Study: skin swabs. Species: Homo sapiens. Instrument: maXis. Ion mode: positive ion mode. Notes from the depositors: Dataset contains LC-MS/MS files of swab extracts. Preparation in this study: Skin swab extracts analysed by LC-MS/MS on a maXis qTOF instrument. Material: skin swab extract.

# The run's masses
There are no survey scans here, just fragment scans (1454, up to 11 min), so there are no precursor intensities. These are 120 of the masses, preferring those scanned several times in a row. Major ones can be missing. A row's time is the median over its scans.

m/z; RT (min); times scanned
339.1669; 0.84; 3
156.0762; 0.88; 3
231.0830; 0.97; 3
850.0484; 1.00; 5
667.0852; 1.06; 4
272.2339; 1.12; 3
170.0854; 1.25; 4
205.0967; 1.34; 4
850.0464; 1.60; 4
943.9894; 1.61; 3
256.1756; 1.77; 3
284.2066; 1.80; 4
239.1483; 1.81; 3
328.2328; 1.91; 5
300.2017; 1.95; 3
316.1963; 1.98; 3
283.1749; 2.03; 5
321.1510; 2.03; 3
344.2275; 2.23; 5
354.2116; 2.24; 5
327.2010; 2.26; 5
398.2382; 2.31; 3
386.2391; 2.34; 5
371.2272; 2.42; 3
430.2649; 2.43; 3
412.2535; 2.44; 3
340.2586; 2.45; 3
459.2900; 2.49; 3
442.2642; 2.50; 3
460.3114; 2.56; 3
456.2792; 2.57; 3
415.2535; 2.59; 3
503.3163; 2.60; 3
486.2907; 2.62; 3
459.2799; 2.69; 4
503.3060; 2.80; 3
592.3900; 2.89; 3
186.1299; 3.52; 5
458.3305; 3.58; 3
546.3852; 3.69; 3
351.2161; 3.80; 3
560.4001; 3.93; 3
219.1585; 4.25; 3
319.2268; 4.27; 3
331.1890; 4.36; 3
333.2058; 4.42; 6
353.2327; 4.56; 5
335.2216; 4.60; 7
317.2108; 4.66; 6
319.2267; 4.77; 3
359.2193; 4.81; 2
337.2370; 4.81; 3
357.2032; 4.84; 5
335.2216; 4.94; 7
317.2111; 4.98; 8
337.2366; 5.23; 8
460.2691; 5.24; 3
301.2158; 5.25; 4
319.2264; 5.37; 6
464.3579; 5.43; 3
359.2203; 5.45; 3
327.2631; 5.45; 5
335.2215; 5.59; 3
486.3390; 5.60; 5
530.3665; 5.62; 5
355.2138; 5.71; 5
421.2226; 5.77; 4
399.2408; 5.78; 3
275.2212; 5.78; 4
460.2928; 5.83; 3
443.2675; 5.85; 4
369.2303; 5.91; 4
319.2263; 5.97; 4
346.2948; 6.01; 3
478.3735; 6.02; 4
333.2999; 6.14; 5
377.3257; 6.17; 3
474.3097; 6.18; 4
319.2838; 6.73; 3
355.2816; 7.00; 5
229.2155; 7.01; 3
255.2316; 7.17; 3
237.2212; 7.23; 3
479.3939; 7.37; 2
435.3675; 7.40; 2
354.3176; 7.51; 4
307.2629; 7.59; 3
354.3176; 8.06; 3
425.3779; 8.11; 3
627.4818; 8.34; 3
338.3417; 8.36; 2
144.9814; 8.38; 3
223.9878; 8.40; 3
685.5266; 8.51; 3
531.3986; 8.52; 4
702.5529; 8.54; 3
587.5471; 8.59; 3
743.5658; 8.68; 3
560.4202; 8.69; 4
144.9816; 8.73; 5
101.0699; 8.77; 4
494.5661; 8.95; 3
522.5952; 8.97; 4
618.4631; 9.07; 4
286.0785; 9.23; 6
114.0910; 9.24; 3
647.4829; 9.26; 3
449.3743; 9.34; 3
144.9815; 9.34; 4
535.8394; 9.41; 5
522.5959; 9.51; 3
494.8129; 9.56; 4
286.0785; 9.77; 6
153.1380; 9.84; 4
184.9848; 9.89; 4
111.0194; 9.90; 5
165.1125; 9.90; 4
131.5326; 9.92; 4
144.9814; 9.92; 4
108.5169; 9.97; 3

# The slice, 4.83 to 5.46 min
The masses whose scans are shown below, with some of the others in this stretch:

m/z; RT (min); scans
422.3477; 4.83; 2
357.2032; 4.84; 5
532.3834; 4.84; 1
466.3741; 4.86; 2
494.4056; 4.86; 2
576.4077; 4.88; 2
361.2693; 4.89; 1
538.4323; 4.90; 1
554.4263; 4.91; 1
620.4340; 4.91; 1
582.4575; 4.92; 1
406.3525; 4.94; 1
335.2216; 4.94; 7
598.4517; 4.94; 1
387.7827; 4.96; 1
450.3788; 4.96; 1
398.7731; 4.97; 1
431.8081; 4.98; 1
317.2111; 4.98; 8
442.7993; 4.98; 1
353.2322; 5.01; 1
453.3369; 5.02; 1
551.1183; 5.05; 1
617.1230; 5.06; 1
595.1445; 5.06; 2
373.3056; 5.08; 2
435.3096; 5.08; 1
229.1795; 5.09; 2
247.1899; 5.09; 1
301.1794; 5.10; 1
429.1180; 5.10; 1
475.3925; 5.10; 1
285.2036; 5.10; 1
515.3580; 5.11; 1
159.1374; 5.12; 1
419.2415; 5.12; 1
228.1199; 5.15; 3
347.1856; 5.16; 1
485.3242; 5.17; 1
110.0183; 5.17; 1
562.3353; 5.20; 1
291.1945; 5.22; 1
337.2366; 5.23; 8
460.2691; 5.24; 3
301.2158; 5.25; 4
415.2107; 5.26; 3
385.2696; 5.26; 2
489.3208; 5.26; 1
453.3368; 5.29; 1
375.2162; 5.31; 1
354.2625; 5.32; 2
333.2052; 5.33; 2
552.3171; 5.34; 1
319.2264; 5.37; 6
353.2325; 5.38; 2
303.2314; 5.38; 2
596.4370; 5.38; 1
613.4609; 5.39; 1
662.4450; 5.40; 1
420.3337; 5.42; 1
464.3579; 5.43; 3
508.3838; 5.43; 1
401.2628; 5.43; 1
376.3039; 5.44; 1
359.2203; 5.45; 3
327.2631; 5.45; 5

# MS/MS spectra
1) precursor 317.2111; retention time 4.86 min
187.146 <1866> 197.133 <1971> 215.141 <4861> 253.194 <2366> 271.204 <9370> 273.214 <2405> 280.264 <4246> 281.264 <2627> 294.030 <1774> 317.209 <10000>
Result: Composition C20H29O3+; not identified further.

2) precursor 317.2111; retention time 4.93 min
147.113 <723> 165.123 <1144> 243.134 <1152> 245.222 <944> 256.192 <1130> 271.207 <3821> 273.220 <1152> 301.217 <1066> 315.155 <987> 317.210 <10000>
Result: C20H29O3+; most likely C20H28O3 as [M+H]+. No structure assigned.

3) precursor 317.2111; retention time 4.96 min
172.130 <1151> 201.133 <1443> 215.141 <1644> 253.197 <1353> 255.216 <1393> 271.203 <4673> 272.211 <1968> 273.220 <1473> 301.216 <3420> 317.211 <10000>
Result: C20H29O3+; most likely C20H28O3 as [M+H]+. No structure assigned.

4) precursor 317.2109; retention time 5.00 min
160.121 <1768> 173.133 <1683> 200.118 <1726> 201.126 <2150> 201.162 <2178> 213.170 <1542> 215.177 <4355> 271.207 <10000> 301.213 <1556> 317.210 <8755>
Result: C20H29O3+; most likely C20H28O3 as [M+H]+. No structure assigned. Estimated probability 0.74.
Peak formulas, by exact mass: m/z 173.133 C13H17+; m/z 201.126 C14H17O+; m/z 201.162 C15H21+; m/z 215.177 C16H23+; m/z 271.207 C19H27O+ loss of CH2O2; m/z 317.210 precursor

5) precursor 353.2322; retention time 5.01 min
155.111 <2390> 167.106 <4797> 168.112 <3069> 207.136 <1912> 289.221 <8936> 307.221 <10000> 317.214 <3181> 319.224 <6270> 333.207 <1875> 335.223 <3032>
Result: C20H33O5+; most likely C20H32O5 as [M+H]+. No structure assigned. Some main peaks are unassigned, so the spectrum may be mixed.

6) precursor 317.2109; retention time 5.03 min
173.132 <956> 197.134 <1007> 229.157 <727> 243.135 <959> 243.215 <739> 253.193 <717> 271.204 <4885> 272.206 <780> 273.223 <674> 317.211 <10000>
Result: C20H29O3+; most likely C20H28O3 as [M+H]+. No structure assigned. Estimated probability 0.81.
Peak formulas, by exact mass: m/z 173.132 C13H17+; m/z 197.134 C15H17+; m/z 229.157 C16H21O+ loss of C4H8O2; m/z 243.135 C16H19O2+ loss of C4H10O; m/z 253.193 C19H25+ loss of CH2O2 + H2O; m/z 271.204 C19H27O+ loss of CH2O2; m/z 273.223 C19H29O+ loss of CO2; m/z 317.211 precursor

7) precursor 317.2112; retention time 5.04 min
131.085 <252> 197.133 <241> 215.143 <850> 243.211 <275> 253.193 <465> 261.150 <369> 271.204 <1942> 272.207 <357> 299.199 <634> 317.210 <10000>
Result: Tentatively 7-oxo-13-epi-pimara-8,15-dien-18-oic acid, C=CC1(C)CCC2=C(C1)C(=O)CC1C(C)(C(=O)O)CCCC21C or a related isomer (C20H28O3, [M+H]+). Estimated probability 0.52. Class: Prenol lipids.
Peak formulas, by exact mass: m/z 131.085 C10H11+; m/z 197.133 C15H17+; m/z 215.143 C15H19O+; m/z 243.211 C18H27+ loss of C2H2O3; m/z 253.193 C19H25+ loss of CH2O2 + H2O; m/z 261.150 C16H21O3+ loss of C4H8; m/z 271.204 C19H27O+ loss of CH2O2; m/z 299.199 C20H27O2+ loss of H2O; m/z 317.210 precursor
Possible structures for C20H28O3 [M+H]+ (probability): 7-oxo-13-epi-pimara-8,15-dien-18-oic acid, C=CC1(C)CCC2=C(C1)C(=O)CC1C(C)(C(=O)O)CCCC21C (0.37); something else (0.63)

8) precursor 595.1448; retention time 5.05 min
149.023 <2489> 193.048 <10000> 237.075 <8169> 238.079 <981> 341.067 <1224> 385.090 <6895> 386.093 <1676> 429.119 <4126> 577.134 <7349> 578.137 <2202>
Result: Tentatively O=C(O)c1ccc(C(=O)OCCOC(=O)c2ccc(C(=O)OCCOC(=O)c3ccc(C(=O)OCCO)cc3)cc2)cc1 (C30H26O13, [M+H]+). Estimated probability 0.60.
Peak formulas, by exact mass: m/z 149.023 C8H5O3+; m/z 193.048 C10H9O4+; m/z 237.075 C12H13O5+; m/z 341.067 C18H13O7+; m/z 385.090 C20H17O8+; m/z 429.119 C22H21O9+; m/z 577.134 C30H25O12+ loss of H2O
Possible structures for C30H26O13 [M+H]+ (probability): O=C(O)c1ccc(C(=O)OCCOC(=O)c2ccc(C(=O)OCCOC(=O)c3ccc(C(=O)OCCO)cc3)cc2)cc1 (0.60); something else (0.40)

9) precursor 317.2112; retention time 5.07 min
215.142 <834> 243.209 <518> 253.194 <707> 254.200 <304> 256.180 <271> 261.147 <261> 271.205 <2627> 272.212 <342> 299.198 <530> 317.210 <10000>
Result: C20H29O3+; most likely C20H28O3 as [M+H]+. No structure assigned. Estimated probability 0.86.
Peak formulas, by exact mass: m/z 215.142 C15H19O+; m/z 243.209 C18H27+ loss of C2H2O3; m/z 253.194 C19H25+ loss of CH2O2 + H2O; m/z 261.147 C16H21O3+ loss of C4H8; m/z 271.205 C19H27O+ loss of CH2O2; m/z 299.198 C20H27O2+ loss of H2O; m/z 317.210 precursor
Possible structures for C20H28O3 [M+H]+ (probability): 7-oxo-13-epi-pimara-8,15-dien-18-oic acid, C=CC1(C)CCC2=C(C1)C(=O)CC1C(C)(C(=O)O)CCCC21C (0.26); C=CC1(C)CCC2=C(CCC3C(C)(C(=O)O)CCCC23C)C1=O (0.13); Gibberellin A12 aldehyde, C=C1CC23CC1CCC2C1(C)CCCC(C)(C(=O)O)C1C3C=O (0.08); C=CC1(C)C=C2C(=O)CC3C(C)(C)CCCC3(C(=O)O)C2CC1 (0.04); something else (0.49)

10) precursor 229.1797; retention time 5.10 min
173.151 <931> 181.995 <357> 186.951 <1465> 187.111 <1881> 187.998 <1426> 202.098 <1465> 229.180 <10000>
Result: Tentative composition C13H25O3+. This scan alone may not settle the call.

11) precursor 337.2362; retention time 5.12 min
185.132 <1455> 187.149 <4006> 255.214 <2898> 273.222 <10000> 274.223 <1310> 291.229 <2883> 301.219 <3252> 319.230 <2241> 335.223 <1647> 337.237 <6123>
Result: C20H33O4+; most likely C20H32O4 as [M+H]+. No structure assigned. Estimated probability 0.81.
Peak formulas, by exact mass: m/z 185.132 C14H17+; m/z 187.149 C14H19+; m/z 273.222 C19H29O+ loss of CH2O2 + H2O; m/z 291.229 C19H31O2+ loss of CH2O2; m/z 301.219 C20H29O2+ loss of 2 H2O; m/z 319.230 C20H31O3+ loss of H2O; m/z 337.237 precursor

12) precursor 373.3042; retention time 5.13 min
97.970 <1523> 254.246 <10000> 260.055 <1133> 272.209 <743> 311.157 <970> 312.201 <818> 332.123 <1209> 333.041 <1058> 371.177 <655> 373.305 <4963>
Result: Tentatively CCCCCCCCCCCCCC(=O)NCCN(CCO)CC(=O)O or a related isomer (C20H40N2O4, [M+H]+). Estimated probability 0.56. Class: Carboxylic acids and derivatives. This scan alone may not settle the call.
Peak formulas, by exact mass: m/z 254.246 C16H32NO+; m/z 373.305 precursor

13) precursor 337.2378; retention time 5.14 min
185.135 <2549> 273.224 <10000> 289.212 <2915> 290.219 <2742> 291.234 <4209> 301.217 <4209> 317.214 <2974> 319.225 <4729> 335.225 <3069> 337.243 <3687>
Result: C20H33O4+; most likely C20H32O4 as [M+H]+. No structure assigned. Some main peaks are unassigned, so the spectrum may be mixed.

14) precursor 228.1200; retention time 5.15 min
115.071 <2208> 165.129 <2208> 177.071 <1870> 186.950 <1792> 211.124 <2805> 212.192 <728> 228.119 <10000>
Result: Composition C9H19NNaO4+; not identified further. Another ion of the same compound would help confirm this.

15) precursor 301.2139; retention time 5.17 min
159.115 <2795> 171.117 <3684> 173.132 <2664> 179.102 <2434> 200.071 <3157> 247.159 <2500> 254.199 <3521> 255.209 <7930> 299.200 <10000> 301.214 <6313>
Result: Composition C20H29O2+; not identified further. This scan alone may not settle the call.

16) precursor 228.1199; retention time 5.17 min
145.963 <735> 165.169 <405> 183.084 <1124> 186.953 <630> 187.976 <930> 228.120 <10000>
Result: Tentative composition C9H19NNaO4+. Another ion of the same compound would help confirm this.

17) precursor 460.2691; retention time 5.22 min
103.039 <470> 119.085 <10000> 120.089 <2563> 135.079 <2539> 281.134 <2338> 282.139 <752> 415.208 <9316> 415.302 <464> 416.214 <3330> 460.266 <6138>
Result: Tentative composition C26H38NO6+. Estimated probability 0.59.
Peak formulas, by exact mass: m/z 103.039 C4H7O3+; m/z 119.085 C9H11+; m/z 135.079 C9H11O+; m/z 415.208 C24H31O6+ loss of C2H7N; m/z 460.266 precursor

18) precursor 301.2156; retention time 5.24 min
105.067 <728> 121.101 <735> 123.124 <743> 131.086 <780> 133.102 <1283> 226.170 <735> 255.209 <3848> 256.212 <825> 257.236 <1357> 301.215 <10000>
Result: Composition C20H29O2+; not identified further.

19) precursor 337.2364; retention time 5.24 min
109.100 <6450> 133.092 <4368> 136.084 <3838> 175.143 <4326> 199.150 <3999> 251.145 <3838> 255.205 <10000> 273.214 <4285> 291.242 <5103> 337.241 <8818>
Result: Tentative composition C20H33O4+. Some main peaks are unassigned, so the spectrum may be mixed.

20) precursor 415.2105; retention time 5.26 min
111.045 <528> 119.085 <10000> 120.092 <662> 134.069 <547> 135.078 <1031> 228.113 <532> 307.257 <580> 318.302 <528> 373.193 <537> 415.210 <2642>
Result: C24H31O6+; most likely C24H30O6 as [M+H]+. No structure assigned. Estimated probability 0.82.
Peak formulas, by exact mass: m/z 111.045 C6H7O2+; m/z 119.085 C9H11+; m/z 415.210 precursor

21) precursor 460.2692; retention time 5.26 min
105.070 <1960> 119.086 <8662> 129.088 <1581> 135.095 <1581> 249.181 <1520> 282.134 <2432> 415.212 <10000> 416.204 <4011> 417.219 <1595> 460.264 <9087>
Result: Mass differences fit C2H7N to 415.212.

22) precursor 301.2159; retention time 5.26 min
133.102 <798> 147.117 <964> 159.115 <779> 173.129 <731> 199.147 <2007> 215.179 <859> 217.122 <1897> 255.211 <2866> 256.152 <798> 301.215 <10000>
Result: Composition C20H29O2+; not identified further. Estimated probability 0.98.
Peak formulas, by exact mass: m/z 133.102 C10H13+; m/z 147.117 C11H15+; m/z 199.147 C15H19+; m/z 215.179 C16H23+ loss of C4H6O2; m/z 217.122 C14H17O2+ loss of C6H12; m/z 255.211 C19H27+ loss of CH2O2

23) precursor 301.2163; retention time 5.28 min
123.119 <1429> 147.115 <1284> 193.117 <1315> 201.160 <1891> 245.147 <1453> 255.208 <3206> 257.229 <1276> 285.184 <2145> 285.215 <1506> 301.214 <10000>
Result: Composition C20H29O2+; not identified further.

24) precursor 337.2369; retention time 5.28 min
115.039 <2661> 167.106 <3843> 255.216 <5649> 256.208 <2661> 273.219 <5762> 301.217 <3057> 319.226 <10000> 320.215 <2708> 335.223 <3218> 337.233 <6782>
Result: Composition C20H33O4+; not identified further.

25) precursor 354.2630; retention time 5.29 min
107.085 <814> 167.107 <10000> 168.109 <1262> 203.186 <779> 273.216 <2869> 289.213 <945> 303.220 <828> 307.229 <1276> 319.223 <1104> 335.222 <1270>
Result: Tentative composition C20H36NO4+. Estimated probability 0.83.
Peak formulas, by exact mass: m/z 107.085 C8H11+; m/z 167.107 C10H15O2+; m/z 289.213 C19H29O2+; m/z 307.229 C19H31O3+ loss of CH5NO; m/z 319.223 C20H31O3+ loss of H2O + NH3

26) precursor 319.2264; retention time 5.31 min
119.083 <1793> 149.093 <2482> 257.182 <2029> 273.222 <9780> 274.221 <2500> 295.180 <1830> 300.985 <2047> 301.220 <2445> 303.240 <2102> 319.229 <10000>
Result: Composition C20H31O3+; not identified further. Some main peaks are unassigned, so the spectrum may be mixed.

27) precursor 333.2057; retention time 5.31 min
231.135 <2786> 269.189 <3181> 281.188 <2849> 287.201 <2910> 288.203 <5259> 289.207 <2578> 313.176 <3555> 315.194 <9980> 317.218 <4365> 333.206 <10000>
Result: Tentatively Marrubiin, CC1CC2OC(=O)C3(C)CCCC(C)(C23)C1(O)CCc1ccoc1 (C20H28O4, [M+H]+).

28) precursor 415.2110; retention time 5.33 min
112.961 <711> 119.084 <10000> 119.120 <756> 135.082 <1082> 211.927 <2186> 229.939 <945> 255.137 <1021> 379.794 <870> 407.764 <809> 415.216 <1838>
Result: Tentative composition C24H31O6+. Estimated probability 0.81.
Peak formulas, by exact mass: m/z 119.084 C9H11+; m/z 135.082 C9H11O+; m/z 255.137 C17H19O2+

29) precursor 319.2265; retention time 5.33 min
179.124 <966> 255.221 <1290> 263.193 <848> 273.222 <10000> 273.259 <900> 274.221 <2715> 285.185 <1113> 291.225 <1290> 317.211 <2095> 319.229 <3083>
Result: C20H31O3+; most likely C20H30O3 as [M+H]+. No structure assigned. Estimated probability 0.90.
Peak formulas, by exact mass: m/z 273.222 C19H29O+ loss of CH2O2; m/z 285.185 C19H25O2+; m/z 319.229 precursor
Possible structures for C20H30O3 [M+H]+ (probability): Isosteviol, CC12CCC3C(CCC4C(C)(C(=O)O)CCCC34C)(CC1=O)C2 (0.17); Steviol, C=C1CC23CCC4C(C)(C(=O)O)CCCC4(C)C2CCC1(O)C3 (0.05); CC12CCC3C4(C)CCCC(C)(C(=O)O)C4CCC3(C1)C1OC12 (0.03); something else (0.75)

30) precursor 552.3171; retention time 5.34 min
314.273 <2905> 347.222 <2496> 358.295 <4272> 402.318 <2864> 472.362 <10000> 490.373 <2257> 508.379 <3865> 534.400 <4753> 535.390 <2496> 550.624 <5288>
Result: Mass differences fit SO3 to 472.362.

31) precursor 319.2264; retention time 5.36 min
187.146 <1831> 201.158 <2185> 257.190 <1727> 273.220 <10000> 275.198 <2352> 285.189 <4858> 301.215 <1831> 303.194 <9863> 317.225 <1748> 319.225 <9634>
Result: C20H31O3+; most likely C20H30O3 as [M+H]+. No structure assigned. Estimated probability 0.71.
Peak formulas, by exact mass: m/z 187.146 C14H19+; m/z 257.190 C18H25O+ loss of C2H6O2; m/z 273.220 C19H29O+ loss of CH2O2; m/z 275.198 C18H27O2+ loss of C2H4O; m/z 301.215 C20H29O2+ loss of H2O; m/z 303.194 C19H27O3+ loss of CH4; m/z 319.225 precursor
Possible structures for C20H30O3 [M+H]+ (probability): Isosteviol, CC12CCC3C(CCC4C(C)(C(=O)O)CCCC34C)(CC1=O)C2 (0.13); Steviol, C=C1CC23CCC4C(C)(C(=O)O)CCCC4(C)C2CCC1(O)C3 (0.06); something else (0.81)

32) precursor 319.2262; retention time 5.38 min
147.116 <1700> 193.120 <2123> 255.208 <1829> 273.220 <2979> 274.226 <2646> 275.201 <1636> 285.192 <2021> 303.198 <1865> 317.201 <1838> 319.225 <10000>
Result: Composition C20H31O3+; not identified further. Estimated probability 0.99.
Peak formulas, by exact mass: m/z 147.116 C11H15+; m/z 193.120 C12H17O2+; m/z 255.208 C19H27+ loss of CH2O2 + H2O; m/z 273.220 C19H29O+ loss of CH2O2; m/z 275.201 C18H27O2+ loss of C2H4O; m/z 303.198 C19H27O3+ loss of CH4; m/z 319.225 precursor
Possible structures for C20H30O3 [M+H]+ (probability): Isosteviol, CC12CCC3C(CCC4C(C)(C(=O)O)CCCC34C)(CC1=O)C2 (0.24); something else (0.76)

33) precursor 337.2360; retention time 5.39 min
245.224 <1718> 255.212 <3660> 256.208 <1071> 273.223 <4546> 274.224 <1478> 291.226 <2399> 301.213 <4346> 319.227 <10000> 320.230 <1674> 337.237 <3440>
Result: C20H33O4+; most likely C20H32O4 as [M+H]+. No structure assigned. This scan alone may not settle the call. Estimated probability 0.87.
Peak formulas, by exact mass: m/z 245.224 C18H29+ loss of C2H4O4; m/z 255.212 C19H27+; m/z 273.223 C19H29O+ loss of CH2O2 + H2O; m/z 301.213 C20H29O2+ loss of 2 H2O; m/z 319.227 C20H31O3+ loss of H2O; m/z 337.237 precursor

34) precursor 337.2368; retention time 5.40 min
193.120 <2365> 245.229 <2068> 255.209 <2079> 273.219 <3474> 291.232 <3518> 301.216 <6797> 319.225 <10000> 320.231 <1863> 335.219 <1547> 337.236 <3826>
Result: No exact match. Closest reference: a known compound, C=CC1(C)CC(O)C2(CCC3C(C)(C(=O)O)CCCC3(C)C2=O)C1 ([M+H]+ 335.2217), shifted by +2.0157 (+H2). 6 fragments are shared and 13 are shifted. Likely C20H32O4, observed as [M+H]+. The link is tentative.
Peak formulas, by exact mass: m/z 193.120 C12H17O2+; m/z 255.209 C19H27+; m/z 273.219 C19H29O+ loss of CH2O2 + H2O; m/z 291.232 C19H31O2+ loss of CH2O2; m/z 301.216 C20H29O2+ loss of 2 H2O; m/z 319.225 C20H31O3+ loss of H2O; m/z 337.236 precursor

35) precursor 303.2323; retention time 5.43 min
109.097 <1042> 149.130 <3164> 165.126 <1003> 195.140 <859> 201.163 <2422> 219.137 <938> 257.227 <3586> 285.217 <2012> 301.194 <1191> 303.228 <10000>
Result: Composition C20H31O2+; not identified further.

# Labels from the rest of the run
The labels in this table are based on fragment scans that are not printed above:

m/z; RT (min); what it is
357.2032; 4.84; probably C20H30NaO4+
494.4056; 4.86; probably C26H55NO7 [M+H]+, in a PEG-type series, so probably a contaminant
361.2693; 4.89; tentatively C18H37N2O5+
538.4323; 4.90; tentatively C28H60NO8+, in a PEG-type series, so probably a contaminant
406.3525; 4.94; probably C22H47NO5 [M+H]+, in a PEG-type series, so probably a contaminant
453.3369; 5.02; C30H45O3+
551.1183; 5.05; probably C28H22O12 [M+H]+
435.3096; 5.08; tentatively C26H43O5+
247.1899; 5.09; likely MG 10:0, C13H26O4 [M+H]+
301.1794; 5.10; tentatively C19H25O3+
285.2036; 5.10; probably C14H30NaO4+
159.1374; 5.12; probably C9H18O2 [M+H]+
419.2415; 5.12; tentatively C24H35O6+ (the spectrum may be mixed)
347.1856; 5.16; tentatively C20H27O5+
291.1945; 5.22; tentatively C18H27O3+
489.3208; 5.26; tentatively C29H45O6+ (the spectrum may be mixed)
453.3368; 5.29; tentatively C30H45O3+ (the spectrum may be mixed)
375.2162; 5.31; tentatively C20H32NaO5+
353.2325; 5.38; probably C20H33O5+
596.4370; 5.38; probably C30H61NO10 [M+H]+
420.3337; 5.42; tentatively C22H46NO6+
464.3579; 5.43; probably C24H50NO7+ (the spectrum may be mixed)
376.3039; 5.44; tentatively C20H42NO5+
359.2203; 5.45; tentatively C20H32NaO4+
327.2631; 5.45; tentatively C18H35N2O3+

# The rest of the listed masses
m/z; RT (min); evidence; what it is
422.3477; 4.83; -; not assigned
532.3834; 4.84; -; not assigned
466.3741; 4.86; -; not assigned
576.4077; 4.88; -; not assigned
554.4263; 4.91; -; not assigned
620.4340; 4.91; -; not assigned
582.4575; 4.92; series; likely an ethoxylated polymer, in a series with steps of C2H4O
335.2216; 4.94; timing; probably [M+H-H2O]+ of the molecule that gives 353.2322 (C20H32O5)
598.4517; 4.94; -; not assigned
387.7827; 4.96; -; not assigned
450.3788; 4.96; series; likely an ethoxylated polymer, in a series with steps of C2H4O
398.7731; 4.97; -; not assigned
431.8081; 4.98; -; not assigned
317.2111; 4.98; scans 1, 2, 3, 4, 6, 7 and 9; tentatively 7-oxo-13-epi-pimara-8,15-dien-18-oic acid or an isomer, C20H28O3 [M+H]+
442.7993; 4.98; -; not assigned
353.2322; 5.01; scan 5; probably C20H32O5 [M+H]+ (the spectrum may be mixed)
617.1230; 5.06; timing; probably [M+Na]+ of the molecule that gives 595.1445 (C30H26O13), usually a lab contaminant
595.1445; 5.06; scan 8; tentatively O=C(O)c1ccc(C(=O)OCCOC(=O)c2ccc(C(=O)OCCOC(=O)c3ccc(C(=O)OCCO)cc3)cc2)cc1, C30H26O13 [M+H]+, usually a lab contaminant
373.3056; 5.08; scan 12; tentatively CCCCCCCCCCCCCC(=O)NCCN(CCO)CC(=O)O or an isomer, C20H40N2O4 [M+H]+, usually a lab contaminant
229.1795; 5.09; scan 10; tentatively C13H25O3+
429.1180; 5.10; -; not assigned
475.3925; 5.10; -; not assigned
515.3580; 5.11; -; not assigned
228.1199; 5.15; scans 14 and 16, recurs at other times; probably C9H19NNaO4+ (perhaps background, or a peak's tail)
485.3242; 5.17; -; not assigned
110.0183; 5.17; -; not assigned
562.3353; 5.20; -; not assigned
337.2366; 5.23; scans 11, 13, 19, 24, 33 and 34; probably C20H32O4 [M+H]+
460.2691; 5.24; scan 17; tentatively C26H38NO6+
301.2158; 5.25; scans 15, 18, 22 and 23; probably C20H29O2+
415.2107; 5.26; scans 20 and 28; probably C24H30O6 [M+H]+
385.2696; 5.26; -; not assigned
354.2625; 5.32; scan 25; tentatively C20H36NO4+
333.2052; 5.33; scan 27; tentatively Marrubiin, C20H28O4 [M+H]+
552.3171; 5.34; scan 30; not assigned
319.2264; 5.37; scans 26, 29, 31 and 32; probably C20H30O3 [M+H]+
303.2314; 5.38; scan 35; probably C20H31O2+
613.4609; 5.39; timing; probably [M+NH4]+ of the molecule that gives 596.4370 (C30H61NO10)
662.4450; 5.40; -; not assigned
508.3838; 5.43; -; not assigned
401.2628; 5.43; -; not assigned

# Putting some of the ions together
- At 5.01 min, 2 masses probably come from one molecule, C20H32O5: 353.2322 [M+H]+ and 335.2216 [M+H-H2O]+.
- At 5.06 min, 2 masses probably come from one molecule, tentatively O=C(O)c1ccc(C(=O)OCCOC(=O)c2ccc(C(=O)OCCOC(=O)c3ccc(C(=O)OCCO)cc3)cc2)cc1 (C30H26O13), usually a lab contaminant: 595.1445 [M+H]+ and 617.1230 [M+Na]+.
- At 5.38 min, 2 masses probably come from one molecule, C30H61NO10: 596.4370 [M+H]+ and 613.4609 [M+NH4]+.